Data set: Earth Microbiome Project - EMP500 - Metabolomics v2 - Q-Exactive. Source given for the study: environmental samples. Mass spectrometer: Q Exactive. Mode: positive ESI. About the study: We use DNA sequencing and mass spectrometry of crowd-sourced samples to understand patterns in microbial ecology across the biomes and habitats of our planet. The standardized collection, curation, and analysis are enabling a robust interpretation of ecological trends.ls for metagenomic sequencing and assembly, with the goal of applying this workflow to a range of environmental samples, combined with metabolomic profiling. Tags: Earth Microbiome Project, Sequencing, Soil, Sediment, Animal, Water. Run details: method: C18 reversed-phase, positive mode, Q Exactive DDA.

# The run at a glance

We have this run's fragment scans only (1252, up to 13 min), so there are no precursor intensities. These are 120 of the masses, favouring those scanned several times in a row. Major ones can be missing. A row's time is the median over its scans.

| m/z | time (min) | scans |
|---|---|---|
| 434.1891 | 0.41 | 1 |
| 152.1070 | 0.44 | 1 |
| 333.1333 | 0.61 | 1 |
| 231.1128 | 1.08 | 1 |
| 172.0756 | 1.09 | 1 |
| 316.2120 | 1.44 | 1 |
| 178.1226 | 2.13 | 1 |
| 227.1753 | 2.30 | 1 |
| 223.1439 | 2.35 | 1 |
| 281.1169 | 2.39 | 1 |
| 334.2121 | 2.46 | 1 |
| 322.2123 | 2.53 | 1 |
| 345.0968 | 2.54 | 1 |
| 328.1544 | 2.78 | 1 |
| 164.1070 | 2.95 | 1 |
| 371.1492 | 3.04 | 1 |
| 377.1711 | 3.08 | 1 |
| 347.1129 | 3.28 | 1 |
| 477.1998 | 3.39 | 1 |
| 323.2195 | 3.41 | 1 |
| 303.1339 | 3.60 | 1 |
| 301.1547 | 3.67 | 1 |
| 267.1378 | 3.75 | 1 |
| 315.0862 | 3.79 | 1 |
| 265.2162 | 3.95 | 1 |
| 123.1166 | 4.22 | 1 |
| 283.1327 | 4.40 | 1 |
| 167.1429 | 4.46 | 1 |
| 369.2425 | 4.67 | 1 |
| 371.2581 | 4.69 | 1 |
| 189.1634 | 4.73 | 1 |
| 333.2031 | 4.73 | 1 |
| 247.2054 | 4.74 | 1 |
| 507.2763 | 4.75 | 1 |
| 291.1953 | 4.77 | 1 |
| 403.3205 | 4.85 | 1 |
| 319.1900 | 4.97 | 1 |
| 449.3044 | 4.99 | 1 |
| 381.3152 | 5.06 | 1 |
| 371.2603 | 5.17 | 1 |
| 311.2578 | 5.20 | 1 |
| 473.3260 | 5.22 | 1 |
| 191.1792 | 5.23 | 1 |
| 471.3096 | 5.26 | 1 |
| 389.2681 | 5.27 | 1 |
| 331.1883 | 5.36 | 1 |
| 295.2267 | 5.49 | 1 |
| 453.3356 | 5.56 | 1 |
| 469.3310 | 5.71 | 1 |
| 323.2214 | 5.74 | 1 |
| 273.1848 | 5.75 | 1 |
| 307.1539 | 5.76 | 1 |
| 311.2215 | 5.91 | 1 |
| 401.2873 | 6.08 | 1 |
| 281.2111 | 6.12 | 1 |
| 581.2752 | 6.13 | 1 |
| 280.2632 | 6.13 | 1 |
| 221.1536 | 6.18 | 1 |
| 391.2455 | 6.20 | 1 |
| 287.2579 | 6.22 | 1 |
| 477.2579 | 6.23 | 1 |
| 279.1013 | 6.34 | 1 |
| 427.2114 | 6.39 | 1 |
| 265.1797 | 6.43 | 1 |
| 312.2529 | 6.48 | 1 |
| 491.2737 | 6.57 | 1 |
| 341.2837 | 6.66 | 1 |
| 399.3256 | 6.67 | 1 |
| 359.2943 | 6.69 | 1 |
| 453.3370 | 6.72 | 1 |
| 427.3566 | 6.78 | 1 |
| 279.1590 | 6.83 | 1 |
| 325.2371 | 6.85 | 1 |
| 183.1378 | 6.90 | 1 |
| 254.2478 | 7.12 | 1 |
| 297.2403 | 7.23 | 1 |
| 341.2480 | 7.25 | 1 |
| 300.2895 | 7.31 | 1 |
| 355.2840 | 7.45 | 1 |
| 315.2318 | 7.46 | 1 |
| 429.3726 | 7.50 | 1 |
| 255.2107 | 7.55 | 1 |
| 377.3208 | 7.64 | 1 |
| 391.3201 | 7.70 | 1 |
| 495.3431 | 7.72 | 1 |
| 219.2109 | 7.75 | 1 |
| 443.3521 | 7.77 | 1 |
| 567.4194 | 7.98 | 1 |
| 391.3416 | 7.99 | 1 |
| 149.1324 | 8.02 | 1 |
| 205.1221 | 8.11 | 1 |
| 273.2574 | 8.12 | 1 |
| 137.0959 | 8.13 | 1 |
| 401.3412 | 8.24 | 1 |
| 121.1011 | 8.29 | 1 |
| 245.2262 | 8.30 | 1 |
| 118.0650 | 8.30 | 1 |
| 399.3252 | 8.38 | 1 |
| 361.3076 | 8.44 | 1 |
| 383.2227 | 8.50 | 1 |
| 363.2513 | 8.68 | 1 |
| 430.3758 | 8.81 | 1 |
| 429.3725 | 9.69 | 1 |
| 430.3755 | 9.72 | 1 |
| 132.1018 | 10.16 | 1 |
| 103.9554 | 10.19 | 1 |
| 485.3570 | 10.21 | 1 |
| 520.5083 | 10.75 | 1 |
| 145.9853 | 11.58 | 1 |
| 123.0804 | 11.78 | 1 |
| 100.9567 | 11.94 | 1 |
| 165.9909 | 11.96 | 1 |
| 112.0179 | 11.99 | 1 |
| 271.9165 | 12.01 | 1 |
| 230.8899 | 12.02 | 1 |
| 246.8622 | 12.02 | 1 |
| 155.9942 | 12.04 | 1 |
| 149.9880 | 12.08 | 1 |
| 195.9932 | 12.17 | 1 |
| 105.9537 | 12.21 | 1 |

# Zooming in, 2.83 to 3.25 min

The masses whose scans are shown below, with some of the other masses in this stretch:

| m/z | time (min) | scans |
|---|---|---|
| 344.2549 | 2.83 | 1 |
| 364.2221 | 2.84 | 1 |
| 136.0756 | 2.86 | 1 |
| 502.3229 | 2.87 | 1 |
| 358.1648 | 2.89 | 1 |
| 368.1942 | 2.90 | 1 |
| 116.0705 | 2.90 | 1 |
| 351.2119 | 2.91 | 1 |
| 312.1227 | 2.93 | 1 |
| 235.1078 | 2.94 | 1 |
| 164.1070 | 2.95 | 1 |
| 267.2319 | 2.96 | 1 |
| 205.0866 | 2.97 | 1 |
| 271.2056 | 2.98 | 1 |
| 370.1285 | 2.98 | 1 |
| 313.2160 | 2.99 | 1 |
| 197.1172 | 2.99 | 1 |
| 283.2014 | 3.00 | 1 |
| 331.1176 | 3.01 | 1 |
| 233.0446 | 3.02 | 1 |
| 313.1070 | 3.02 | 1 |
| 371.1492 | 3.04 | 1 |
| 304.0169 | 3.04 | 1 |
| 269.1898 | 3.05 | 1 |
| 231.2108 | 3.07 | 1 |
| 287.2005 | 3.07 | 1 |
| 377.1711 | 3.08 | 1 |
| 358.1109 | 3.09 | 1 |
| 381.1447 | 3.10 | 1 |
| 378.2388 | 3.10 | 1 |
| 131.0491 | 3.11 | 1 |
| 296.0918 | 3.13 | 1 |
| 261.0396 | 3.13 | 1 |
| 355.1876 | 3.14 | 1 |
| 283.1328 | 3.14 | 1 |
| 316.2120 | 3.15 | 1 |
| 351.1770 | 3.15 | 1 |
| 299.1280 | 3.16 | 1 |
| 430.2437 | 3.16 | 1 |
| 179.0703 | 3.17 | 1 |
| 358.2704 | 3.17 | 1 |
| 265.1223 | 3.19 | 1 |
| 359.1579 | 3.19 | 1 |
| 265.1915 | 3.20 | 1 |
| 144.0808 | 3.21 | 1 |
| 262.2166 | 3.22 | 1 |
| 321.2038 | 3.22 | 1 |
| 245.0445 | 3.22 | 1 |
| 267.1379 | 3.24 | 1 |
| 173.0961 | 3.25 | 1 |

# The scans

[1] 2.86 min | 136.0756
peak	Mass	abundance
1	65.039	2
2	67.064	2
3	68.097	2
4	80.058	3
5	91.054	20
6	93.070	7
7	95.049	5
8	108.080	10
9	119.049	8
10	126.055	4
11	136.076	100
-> Composition C8H10NO+; not identified further. Confidence 1.00.
Annotated peaks: 136.076 = precursor; 119.049 = C8H7O+ (loss of NH3); 108.080 = C7H10N+ (loss of CO); 95.049 = C6H7O+ (loss of C2H3N); 93.070 = C7H9+ (loss of HNCO); 91.054 = C7H7+ (loss of CH3NO); 65.039 = C5H5+ (loss of C3H5NO)

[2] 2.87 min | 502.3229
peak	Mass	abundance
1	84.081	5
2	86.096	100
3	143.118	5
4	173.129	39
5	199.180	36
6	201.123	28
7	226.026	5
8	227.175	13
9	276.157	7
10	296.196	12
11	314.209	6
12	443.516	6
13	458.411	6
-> Likely formula C23H43N5O7 ([M+H]+, ion C23H44N5O7+). Confidence 0.95.
Annotated peaks: 227.175 = C12H23N2O2+; 201.123 = C9H17N2O3+; 199.180 = C11H23N2O+; 173.129 = C8H17N2O2+; 143.118 = C7H15N2O+; 86.096 = C5H12N+; 84.081 = C5H10N+

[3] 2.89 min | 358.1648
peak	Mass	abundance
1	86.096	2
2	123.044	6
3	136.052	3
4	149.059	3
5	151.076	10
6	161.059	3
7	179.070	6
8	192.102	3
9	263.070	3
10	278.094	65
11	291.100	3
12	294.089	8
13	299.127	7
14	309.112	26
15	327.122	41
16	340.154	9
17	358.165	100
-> Composition C20H24NO5+; not identified further. Confidence 1.00.
Annotated peaks: 358.165 = precursor; 340.154 = C20H22NO4+ (loss of H2O); 327.122 = C19H19O5+ (loss of CH5N); 309.112 = C19H17O4+; 299.127 = C18H19O4+ (loss of C2H5NO); 294.089 = C18H14O4+•; 278.094 = C18H14O3+•; 263.070 = C17H11O3+; 192.102 = C11H14NO2+ (loss of C9H10O3); 179.070 = C10H11O3+ (loss of C10H13NO2); 161.059 = C10H9O2+ (loss of C10H15NO3); 151.076 = C9H11O2+; 149.059 = C9H9O2+; 123.044 = C7H7O2+

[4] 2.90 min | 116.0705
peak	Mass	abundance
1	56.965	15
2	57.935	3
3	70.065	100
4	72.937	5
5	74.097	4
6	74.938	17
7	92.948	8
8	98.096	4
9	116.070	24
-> [M+H]+ of C5H9NO2: Proline, O=C(O)C1CCCN1. Confidence 0.90. Class: Carboxylic acids and derivatives.
Annotated peaks: 116.070 = precursor; 70.065 = C4H8N+ pyrrolinium (proline/pyrrolidine immonium)
Candidates for C5H9NO2 [M+H]+, with the chance of each: Proline, O=C(O)C1CCCN1: 0.90; not listed: 0.10

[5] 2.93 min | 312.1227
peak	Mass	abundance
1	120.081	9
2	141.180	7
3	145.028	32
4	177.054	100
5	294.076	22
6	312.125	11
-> Composition C18H18NO4+; not identified further. Confidence 0.93.
Annotated peaks: 312.125 = precursor; 177.054 = C10H9O3+ (loss of C8H9NO); 145.028 = C9H5O2+ (loss of C9H13NO2); 120.081 = C8H10N+ (loss of C10H8O4)

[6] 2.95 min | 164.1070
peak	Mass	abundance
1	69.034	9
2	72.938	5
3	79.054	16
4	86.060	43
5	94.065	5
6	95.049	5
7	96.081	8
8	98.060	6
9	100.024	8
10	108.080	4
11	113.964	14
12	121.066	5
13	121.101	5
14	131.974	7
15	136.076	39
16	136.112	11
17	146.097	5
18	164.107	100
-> Best ion formula, uncertain: C10H14NO+. Confidence 0.89.
Annotated peaks: 164.107 = precursor; 146.097 = C10H12N+ (loss of H2O); 136.112 = C9H14N+ (loss of CO); 136.076 = C8H10NO+ (loss of C2H4); 108.080 = C7H10N+ (loss of C3H4O); 98.060 = C5H8NO+ (loss of C5H6); 96.081 = C6H10N+ (loss of C4H4O); 95.049 = C6H7O+ (loss of C4H7N); 94.065 = C6H8N+ (loss of C4H6O); 86.060 = C4H8NO+ (loss of C6H6); 79.054 = C6H7+ (loss of C4H7NO); 69.034 = C4H5O+ (loss of C6H9N)

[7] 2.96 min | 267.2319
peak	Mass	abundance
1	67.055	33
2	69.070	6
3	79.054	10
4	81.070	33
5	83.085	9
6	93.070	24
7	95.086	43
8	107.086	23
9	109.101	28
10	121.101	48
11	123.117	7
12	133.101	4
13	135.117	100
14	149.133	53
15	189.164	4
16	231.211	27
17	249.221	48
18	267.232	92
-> Composition C17H31O2+; not identified further. Confidence 1.00.
Annotated peaks: 267.232 = precursor; 249.221 = C17H29O+ (loss of H2O); 231.211 = C17H27+ (loss of 2 H2O); 149.133 = C11H17+ (loss of C6H14O2); 123.117 = C9H15+ (loss of C8H16O2); 109.101 = C8H13+ (loss of C9H18O2); 107.086 = C8H11+ (loss of C9H20O2); 95.086 = C7H11+ (loss of C10H20O2); 93.070 = C7H9+ (loss of C10H22O2); 83.085 = C6H11+ (loss of C11H20O2); 81.070 = C6H9+ (loss of C11H22O2); 79.054 = C6H7+ (loss of C11H24O2); 69.070 = C5H9+ (loss of C12H22O2); 67.055 = C5H7+

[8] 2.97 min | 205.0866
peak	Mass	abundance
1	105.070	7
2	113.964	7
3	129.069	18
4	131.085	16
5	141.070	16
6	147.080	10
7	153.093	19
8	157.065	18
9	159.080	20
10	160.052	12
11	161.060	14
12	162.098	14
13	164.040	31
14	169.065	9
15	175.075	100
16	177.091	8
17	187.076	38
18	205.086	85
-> Composition C12H13O3+; not identified further. Confidence 1.00.
Annotated peaks: 205.086 = precursor; 187.076 = C12H11O2+ (loss of H2O); 177.091 = C11H13O2+ (loss of CO); 175.075 = C11H11O2+ (loss of CH2O); 169.065 = C12H9O+ (loss of 2 H2O); 161.060 = C10H9O2+ (loss of C2H4O); 160.052 = C10H8O2+•; 159.080 = C11H11O+ (loss of CH2O2); 157.065 = C11H9O+ (loss of CH4O2); 147.080 = C10H11O+ (loss of C2H2O2); 141.070 = C11H9+ (loss of CH2O2 + H2O); 131.085 = C10H11+ (loss of C2H2O3); 129.069 = C10H9+ (loss of C2H4O3); 105.070 = C8H9+ (loss of C4H4O3)

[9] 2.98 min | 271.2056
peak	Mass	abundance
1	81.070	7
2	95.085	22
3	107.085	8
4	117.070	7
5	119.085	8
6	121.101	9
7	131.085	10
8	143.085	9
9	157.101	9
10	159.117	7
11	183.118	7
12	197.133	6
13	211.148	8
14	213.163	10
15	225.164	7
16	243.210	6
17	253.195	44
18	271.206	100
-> Composition C19H27O+; not identified further. Confidence 1.00.
Annotated peaks: 271.206 = precursor; 253.195 = C19H25+ (loss of H2O); 243.210 = C18H27+ (loss of CO); 225.164 = C17H21+ (loss of C2H6O); 213.163 = C16H21+ (loss of C3H6O); 211.148 = C16H19+ (loss of C3H8O); 197.133 = C15H17+ (loss of C4H10O); 183.118 = C14H15+ (loss of C5H12O); 159.117 = C12H15+ (loss of C7H12O); 157.101 = C12H13+ (loss of C7H14O); 143.085 = C11H11+ (loss of C8H16O); 131.085 = C10H11+ (loss of C9H16O); 119.085 = C9H11+ (loss of C10H16O); 117.070 = C9H9+ (loss of C10H18O); 107.085 = C8H11+ (loss of C11H16O); 95.085 = C7H11+ (loss of C12H16O); 81.070 = C6H9+ (loss of C13H18O)

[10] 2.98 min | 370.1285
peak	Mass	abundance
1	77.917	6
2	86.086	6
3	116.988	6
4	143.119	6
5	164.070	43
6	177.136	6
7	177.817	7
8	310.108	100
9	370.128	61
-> Best ion formula, uncertain: C20H20NO6+. Confidence 0.72.
Annotated peaks: 370.128 = precursor; 310.108 = C18H16NO4+ (loss of C2H4O2); 164.070 = C9H10NO2+

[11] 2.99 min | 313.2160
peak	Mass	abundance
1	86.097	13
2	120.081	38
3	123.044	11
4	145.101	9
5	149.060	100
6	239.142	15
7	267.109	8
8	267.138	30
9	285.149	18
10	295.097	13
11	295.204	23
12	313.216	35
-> Small ions: 123.044 C7H7O2+, 120.081 C8H10N+, 86.097 C5H12N+. Commonly read as 120.081 (phenylalanine immonium), though other structures fit. No confident formula. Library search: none.

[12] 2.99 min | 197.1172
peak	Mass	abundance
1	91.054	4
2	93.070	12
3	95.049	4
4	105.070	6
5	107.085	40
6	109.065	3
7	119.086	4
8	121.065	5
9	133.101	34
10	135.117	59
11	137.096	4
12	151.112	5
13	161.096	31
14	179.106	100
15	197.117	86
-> Neutral formula C11H16O3 ([M+H]+); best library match Loliolide, SMILES CC1(C)CC(O)CC2(C)OC(=O)C=C12. Compound class: Organoheterocyclic compounds / Benzofurans.
Annotated peaks: 197.117 = precursor; 179.106 = C11H15O2+ (loss of H2O); 161.096 = C11H13O+ (loss of 2 H2O); 151.112 = C10H15O+ (loss of CH2O2); 137.096 = C9H13O+ (loss of C2H4O2); 121.065 = C8H9O+ (loss of C3H8O2); 119.086 = C9H11+ (loss of C2H6O3); 109.065 = C7H9O+ (loss of C4H8O2); 107.085 = C8H11+ (loss of C3H6O3); 105.070 = C8H9+ (loss of C3H8O3); 95.049 = C6H7O+ (loss of C5H10O2); 93.070 = C7H9+ (loss of C4H8O3); 91.054 = C7H7+ (loss of C4H10O3)

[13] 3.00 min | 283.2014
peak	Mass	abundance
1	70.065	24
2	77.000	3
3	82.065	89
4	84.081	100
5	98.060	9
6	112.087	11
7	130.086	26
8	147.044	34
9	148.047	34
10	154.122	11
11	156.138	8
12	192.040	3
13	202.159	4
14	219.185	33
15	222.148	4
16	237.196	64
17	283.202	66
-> Composition C15H27N2O3+; not identified further. Confidence 0.91.
Annotated peaks: 283.202 = precursor; 237.196 = C14H25N2O+ (loss of CH2O2); 219.185 = C14H23N2+ (loss of CH2O2 + H2O); 202.159 = C14H20N+; 156.138 = C9H18NO+ (loss of C6H9NO2); 154.122 = C9H16NO+ (loss of C6H11NO2); 147.044 = C9H7O2+; 130.086 = C6H12NO2+ (loss of C9H15NO); 98.060 = C5H8NO+ (loss of C10H19NO2); 84.081 = C5H10N+ (loss of C10H17NO3); 82.065 = C5H8N+; 70.065 = C4H8N+

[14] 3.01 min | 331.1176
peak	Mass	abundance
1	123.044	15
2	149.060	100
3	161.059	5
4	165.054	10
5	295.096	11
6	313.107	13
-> Likely formula C18H18O6 ([M+H]+, ion C18H19O6+). Confidence 0.99. Class: Furanoid lignans.
Annotated peaks: 313.107 = C18H17O5+ (loss of H2O); 295.096 = C18H15O4+ (loss of 2 H2O); 165.054 = C9H9O3+ (loss of C9H10O3); 161.059 = C10H9O2+ (loss of C8H10O4); 149.060 = C9H9O2+ (loss of C9H10O4); 123.044 = C7H7O2+
Candidates for C18H18O6 [M+H]+, with the chance of each: 3,4-bis[(3,4-dihydroxyphenyl)methyl]oxolan-2-one, O=C1OCC(Cc2ccc(O)c(O)c2)C1Cc1ccc(O)c(O)c1: 0.13; O=C1OCC(Cc2cc(O)cc(O)c2)C1Cc1cc(O)cc(O)c1 (in silico): 0.06; not listed: 0.81

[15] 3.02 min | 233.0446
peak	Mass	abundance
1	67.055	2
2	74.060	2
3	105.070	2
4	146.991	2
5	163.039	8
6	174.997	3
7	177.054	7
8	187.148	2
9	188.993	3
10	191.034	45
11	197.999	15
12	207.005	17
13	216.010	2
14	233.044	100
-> Best ion formula, uncertain: C12H9O5+. Confidence 0.76.
Annotated peaks: 233.044 = precursor; 191.034 = C10H7O4+ (loss of C2H2O); 177.054 = C10H9O3+ (loss of C2O2); 163.039 = C9H7O3+ (loss of C3H2O2)
Candidates for C12H8O5 [M+H]+, with the chance of each: (3-formyl-4-oxochromen-6-yl) acetate, CC(=O)Oc1ccc2occ(C=O)c(=O)c2c1: 0.10; 3-formyl-4-oxo-4H-chromen-7-yl acetate, CC(=O)Oc1ccc2c(=O)c(C=O)coc2c1: 0.09; 6-acetyl-7-hydroxy-2-oxochromene-4-carbaldehyde, CC(=O)c1cc2c(C=O)cc(=O)oc2cc1O: 0.08; not listed: 0.73

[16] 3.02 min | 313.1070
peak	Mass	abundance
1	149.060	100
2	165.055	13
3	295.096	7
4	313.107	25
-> Appears at about the same time as scan 14, and together they fit one molecule, C18H18O6, as [M+H]+ there and [M+H-H2O]+ here. The ion is then C18H17O5+.
Annotated peaks: 313.107 = precursor; 295.096 = C18H15O4+ (loss of H2O); 165.055 = C9H9O3+ (loss of C9H8O2); 149.060 = C9H9O2+ (loss of C9H8O3)

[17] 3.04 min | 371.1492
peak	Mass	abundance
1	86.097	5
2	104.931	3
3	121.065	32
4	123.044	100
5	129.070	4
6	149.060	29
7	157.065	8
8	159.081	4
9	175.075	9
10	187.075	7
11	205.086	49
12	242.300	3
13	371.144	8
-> Best ion formula, uncertain: C21H23O6+. Confidence 0.70.
Annotated peaks: 205.086 = C12H13O3+ (loss of C9H10O3); 187.075 = C12H11O2+ (loss of C9H12O4); 175.075 = C11H11O2+ (loss of C10H12O4); 157.065 = C11H9O+; 149.060 = C9H9O2+; 123.044 = C7H7O2+; 121.065 = C8H9O+

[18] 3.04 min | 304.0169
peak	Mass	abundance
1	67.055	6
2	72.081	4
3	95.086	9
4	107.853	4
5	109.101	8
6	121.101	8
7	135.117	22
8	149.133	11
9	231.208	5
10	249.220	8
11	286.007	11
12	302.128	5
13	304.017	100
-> Precursor loses H2O to 286.007. Small ions: 95.086 C7H11+, 72.081 C4H10N+, 67.055 C5H7+. No confident formula. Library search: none.

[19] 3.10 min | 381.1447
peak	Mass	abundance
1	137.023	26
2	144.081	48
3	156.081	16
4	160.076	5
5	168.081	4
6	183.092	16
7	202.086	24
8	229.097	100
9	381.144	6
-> Likely formula C21H20N2O5 ([M+H]+, ion C21H21N2O5+). Confidence 0.92.
Annotated peaks: 381.144 = precursor; 229.097 = C13H13N2O2+ (loss of C8H8O3); 202.086 = C12H12NO2+ (loss of C9H9NO3); 183.092 = C12H11N2+ (loss of C9H10O5); 168.081 = C12H10N+; 160.076 = C10H10NO+; 156.081 = C11H10N+; 144.081 = C10H10N+; 137.023 = C7H5O3+

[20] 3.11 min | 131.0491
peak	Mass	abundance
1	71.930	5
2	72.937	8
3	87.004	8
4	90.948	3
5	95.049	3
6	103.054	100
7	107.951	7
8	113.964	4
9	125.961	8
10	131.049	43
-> Neutral formula C9H8O2 ([M+H-H2O]+); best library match Cinnamic acid, SMILES c1cccc(C=CC(=O)O)c1. Compound class: Phenylpropanoids and polyketides / Cinnamic acids and derivatives.
Annotated peaks: 131.049 = precursor; 103.054 = C8H7+ (loss of CO)

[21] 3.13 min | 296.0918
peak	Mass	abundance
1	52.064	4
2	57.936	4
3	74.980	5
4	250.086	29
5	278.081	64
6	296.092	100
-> Composition C17H14NO4+; not identified further. Confidence 0.96.
Annotated peaks: 296.092 = precursor; 278.081 = C17H12NO3+ (loss of H2O); 250.086 = C16H12NO2+ (loss of CH2O2)

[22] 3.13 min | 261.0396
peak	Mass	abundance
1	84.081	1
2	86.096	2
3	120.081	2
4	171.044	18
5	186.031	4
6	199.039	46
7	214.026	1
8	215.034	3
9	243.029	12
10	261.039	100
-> Composition C13H9O6+; not identified further. Confidence 0.95.
Annotated peaks: 261.039 = precursor; 243.029 = C13H7O5+ (loss of H2O); 215.034 = C12H7O4+ (loss of CH2O2); 199.039 = C12H7O3+ (loss of CH2O3); 171.044 = C11H7O2+ (loss of C2H2O4)

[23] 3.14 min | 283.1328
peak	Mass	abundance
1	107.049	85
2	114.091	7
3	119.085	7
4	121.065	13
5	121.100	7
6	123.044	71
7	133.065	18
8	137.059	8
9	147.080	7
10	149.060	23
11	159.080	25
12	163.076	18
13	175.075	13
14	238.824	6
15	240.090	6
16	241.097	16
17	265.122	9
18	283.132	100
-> Composition C18H19O3+; not identified further. Confidence 0.99.
Annotated peaks: 283.132 = precursor; 265.122 = C18H17O2+ (loss of H2O); 175.075 = C11H11O2+ (loss of C7H8O); 163.076 = C10H11O2+ (loss of C8H8O); 159.080 = C11H11O+ (loss of C7H8O2); 149.060 = C9H9O2+ (loss of C9H10O); 147.080 = C10H11O+ (loss of C8H8O2); 137.059 = C8H9O2+ (loss of C10H10O); 133.065 = C9H9O+ (loss of C9H10O2); 123.044 = C7H7O2+ (loss of C11H12O); 121.065 = C8H9O+ (loss of C10H10O2); 119.085 = C9H11+ (loss of C9H8O3); 107.049 = C7H7O+ (loss of C11H12O2)

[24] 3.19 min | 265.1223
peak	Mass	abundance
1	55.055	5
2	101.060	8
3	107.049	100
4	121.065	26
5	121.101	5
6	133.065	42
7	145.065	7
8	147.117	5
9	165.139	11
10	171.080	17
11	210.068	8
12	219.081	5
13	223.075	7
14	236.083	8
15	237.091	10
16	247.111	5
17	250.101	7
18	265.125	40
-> Composition C18H17O2+; not identified further. Confidence 1.00.
Annotated peaks: 265.125 = precursor; 247.111 = C18H15O+ (loss of H2O); 237.091 = C16H13O2+ (loss of C2H4); 223.075 = C15H11O2+ (loss of C3H6); 219.081 = C16H11O+ (loss of C2H6O); 171.080 = C12H11O+ (loss of C6H6O); 145.065 = C10H9O+ (loss of C8H8O); 133.065 = C9H9O+ (loss of C9H8O); 121.065 = C8H9O+ (loss of C10H8O); 107.049 = C7H7O+ (loss of C11H10O); 101.060 = C5H9O2+ (loss of C13H8); 55.055 = C4H7+

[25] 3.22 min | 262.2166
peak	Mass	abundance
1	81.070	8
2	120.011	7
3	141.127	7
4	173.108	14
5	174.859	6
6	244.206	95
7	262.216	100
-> Likely formula C17H27NO ([M+H]+, ion C17H28NO+). Confidence 0.79.
Annotated peaks: 262.216 = precursor; 244.206 = C17H26N+ (loss of H2O); 141.127 = C9H17O+ (loss of C8H11N); 81.070 = C6H9+ (loss of C11H19NO)
Candidates for C17H27NO [M+H]+, with the chance of each: CCCCCC(O)C=CCNCCc1ccccc1: 0.17; not listed: 0.83

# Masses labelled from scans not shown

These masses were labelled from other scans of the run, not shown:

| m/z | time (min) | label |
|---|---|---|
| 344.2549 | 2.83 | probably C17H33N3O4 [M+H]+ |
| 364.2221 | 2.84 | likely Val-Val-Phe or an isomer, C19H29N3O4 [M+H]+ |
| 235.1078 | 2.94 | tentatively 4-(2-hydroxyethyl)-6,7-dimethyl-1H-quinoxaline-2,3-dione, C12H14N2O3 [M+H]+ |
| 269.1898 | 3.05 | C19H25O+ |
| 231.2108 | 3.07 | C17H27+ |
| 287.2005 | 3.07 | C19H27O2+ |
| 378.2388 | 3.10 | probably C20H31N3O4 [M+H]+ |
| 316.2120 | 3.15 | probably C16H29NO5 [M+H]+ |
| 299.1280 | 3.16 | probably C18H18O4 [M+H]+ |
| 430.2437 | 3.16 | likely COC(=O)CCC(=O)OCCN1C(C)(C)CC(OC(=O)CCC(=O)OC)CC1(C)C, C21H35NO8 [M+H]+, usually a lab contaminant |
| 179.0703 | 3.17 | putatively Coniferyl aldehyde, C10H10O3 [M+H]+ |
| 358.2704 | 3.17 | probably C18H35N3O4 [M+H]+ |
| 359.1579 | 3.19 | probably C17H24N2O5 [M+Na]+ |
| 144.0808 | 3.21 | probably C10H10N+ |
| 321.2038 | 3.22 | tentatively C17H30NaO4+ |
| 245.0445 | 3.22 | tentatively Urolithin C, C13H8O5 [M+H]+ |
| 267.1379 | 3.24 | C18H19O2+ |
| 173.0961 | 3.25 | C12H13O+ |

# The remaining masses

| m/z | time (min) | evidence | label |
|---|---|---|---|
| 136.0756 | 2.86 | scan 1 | C8H10NO+ |
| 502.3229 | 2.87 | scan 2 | probably C23H43N5O7 [M+H]+ |
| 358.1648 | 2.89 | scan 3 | C20H24NO5+ |
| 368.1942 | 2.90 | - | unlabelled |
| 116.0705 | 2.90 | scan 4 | Proline, C5H9NO2 [M+H]+ |
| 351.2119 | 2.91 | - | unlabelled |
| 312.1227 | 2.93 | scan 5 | C18H18NO4+ |
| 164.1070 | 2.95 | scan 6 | tentatively C10H14NO+ |
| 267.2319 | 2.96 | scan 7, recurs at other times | C17H31O2+ (perhaps background, or a peak's tail) |
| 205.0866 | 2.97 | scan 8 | C12H13O3+ |
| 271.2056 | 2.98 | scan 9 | C19H27O+ |
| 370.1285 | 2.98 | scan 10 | tentatively C20H20NO6+ |
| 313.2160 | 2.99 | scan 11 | unlabelled |
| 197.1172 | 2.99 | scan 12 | putatively Loliolide, C11H16O3 [M+H]+ |
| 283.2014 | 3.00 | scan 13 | C15H27N2O3+ |
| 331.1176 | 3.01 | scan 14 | probably C18H18O6 [M+H]+ |
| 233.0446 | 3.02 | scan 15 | tentatively C12H9O5+ |
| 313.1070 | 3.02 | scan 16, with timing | probably [M+H-H2O]+ of the molecule that gives 331.1176 (C18H18O6) |
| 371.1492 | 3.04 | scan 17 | tentatively C21H23O6+ |
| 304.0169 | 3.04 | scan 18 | unlabelled |
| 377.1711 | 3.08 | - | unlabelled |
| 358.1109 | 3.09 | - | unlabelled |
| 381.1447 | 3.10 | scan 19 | probably C21H20N2O5 [M+H]+ |
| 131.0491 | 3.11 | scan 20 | putatively Cinnamic acid, C9H8O2 [M+H-H2O]+ |
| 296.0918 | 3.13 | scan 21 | C17H14NO4+ |
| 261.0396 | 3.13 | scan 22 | C13H9O6+ |
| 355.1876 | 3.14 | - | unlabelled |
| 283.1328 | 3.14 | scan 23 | C18H19O3+ |
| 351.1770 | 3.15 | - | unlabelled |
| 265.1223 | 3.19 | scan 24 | C18H17O2+ |
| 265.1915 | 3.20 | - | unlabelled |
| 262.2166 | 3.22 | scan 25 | probably C17H27NO [M+H]+ |

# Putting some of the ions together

- At 3.01 min, 2 masses probably come from one molecule, C18H18O6: 331.1176 [M+H]+ and 313.1070 [M+H-H2O]+.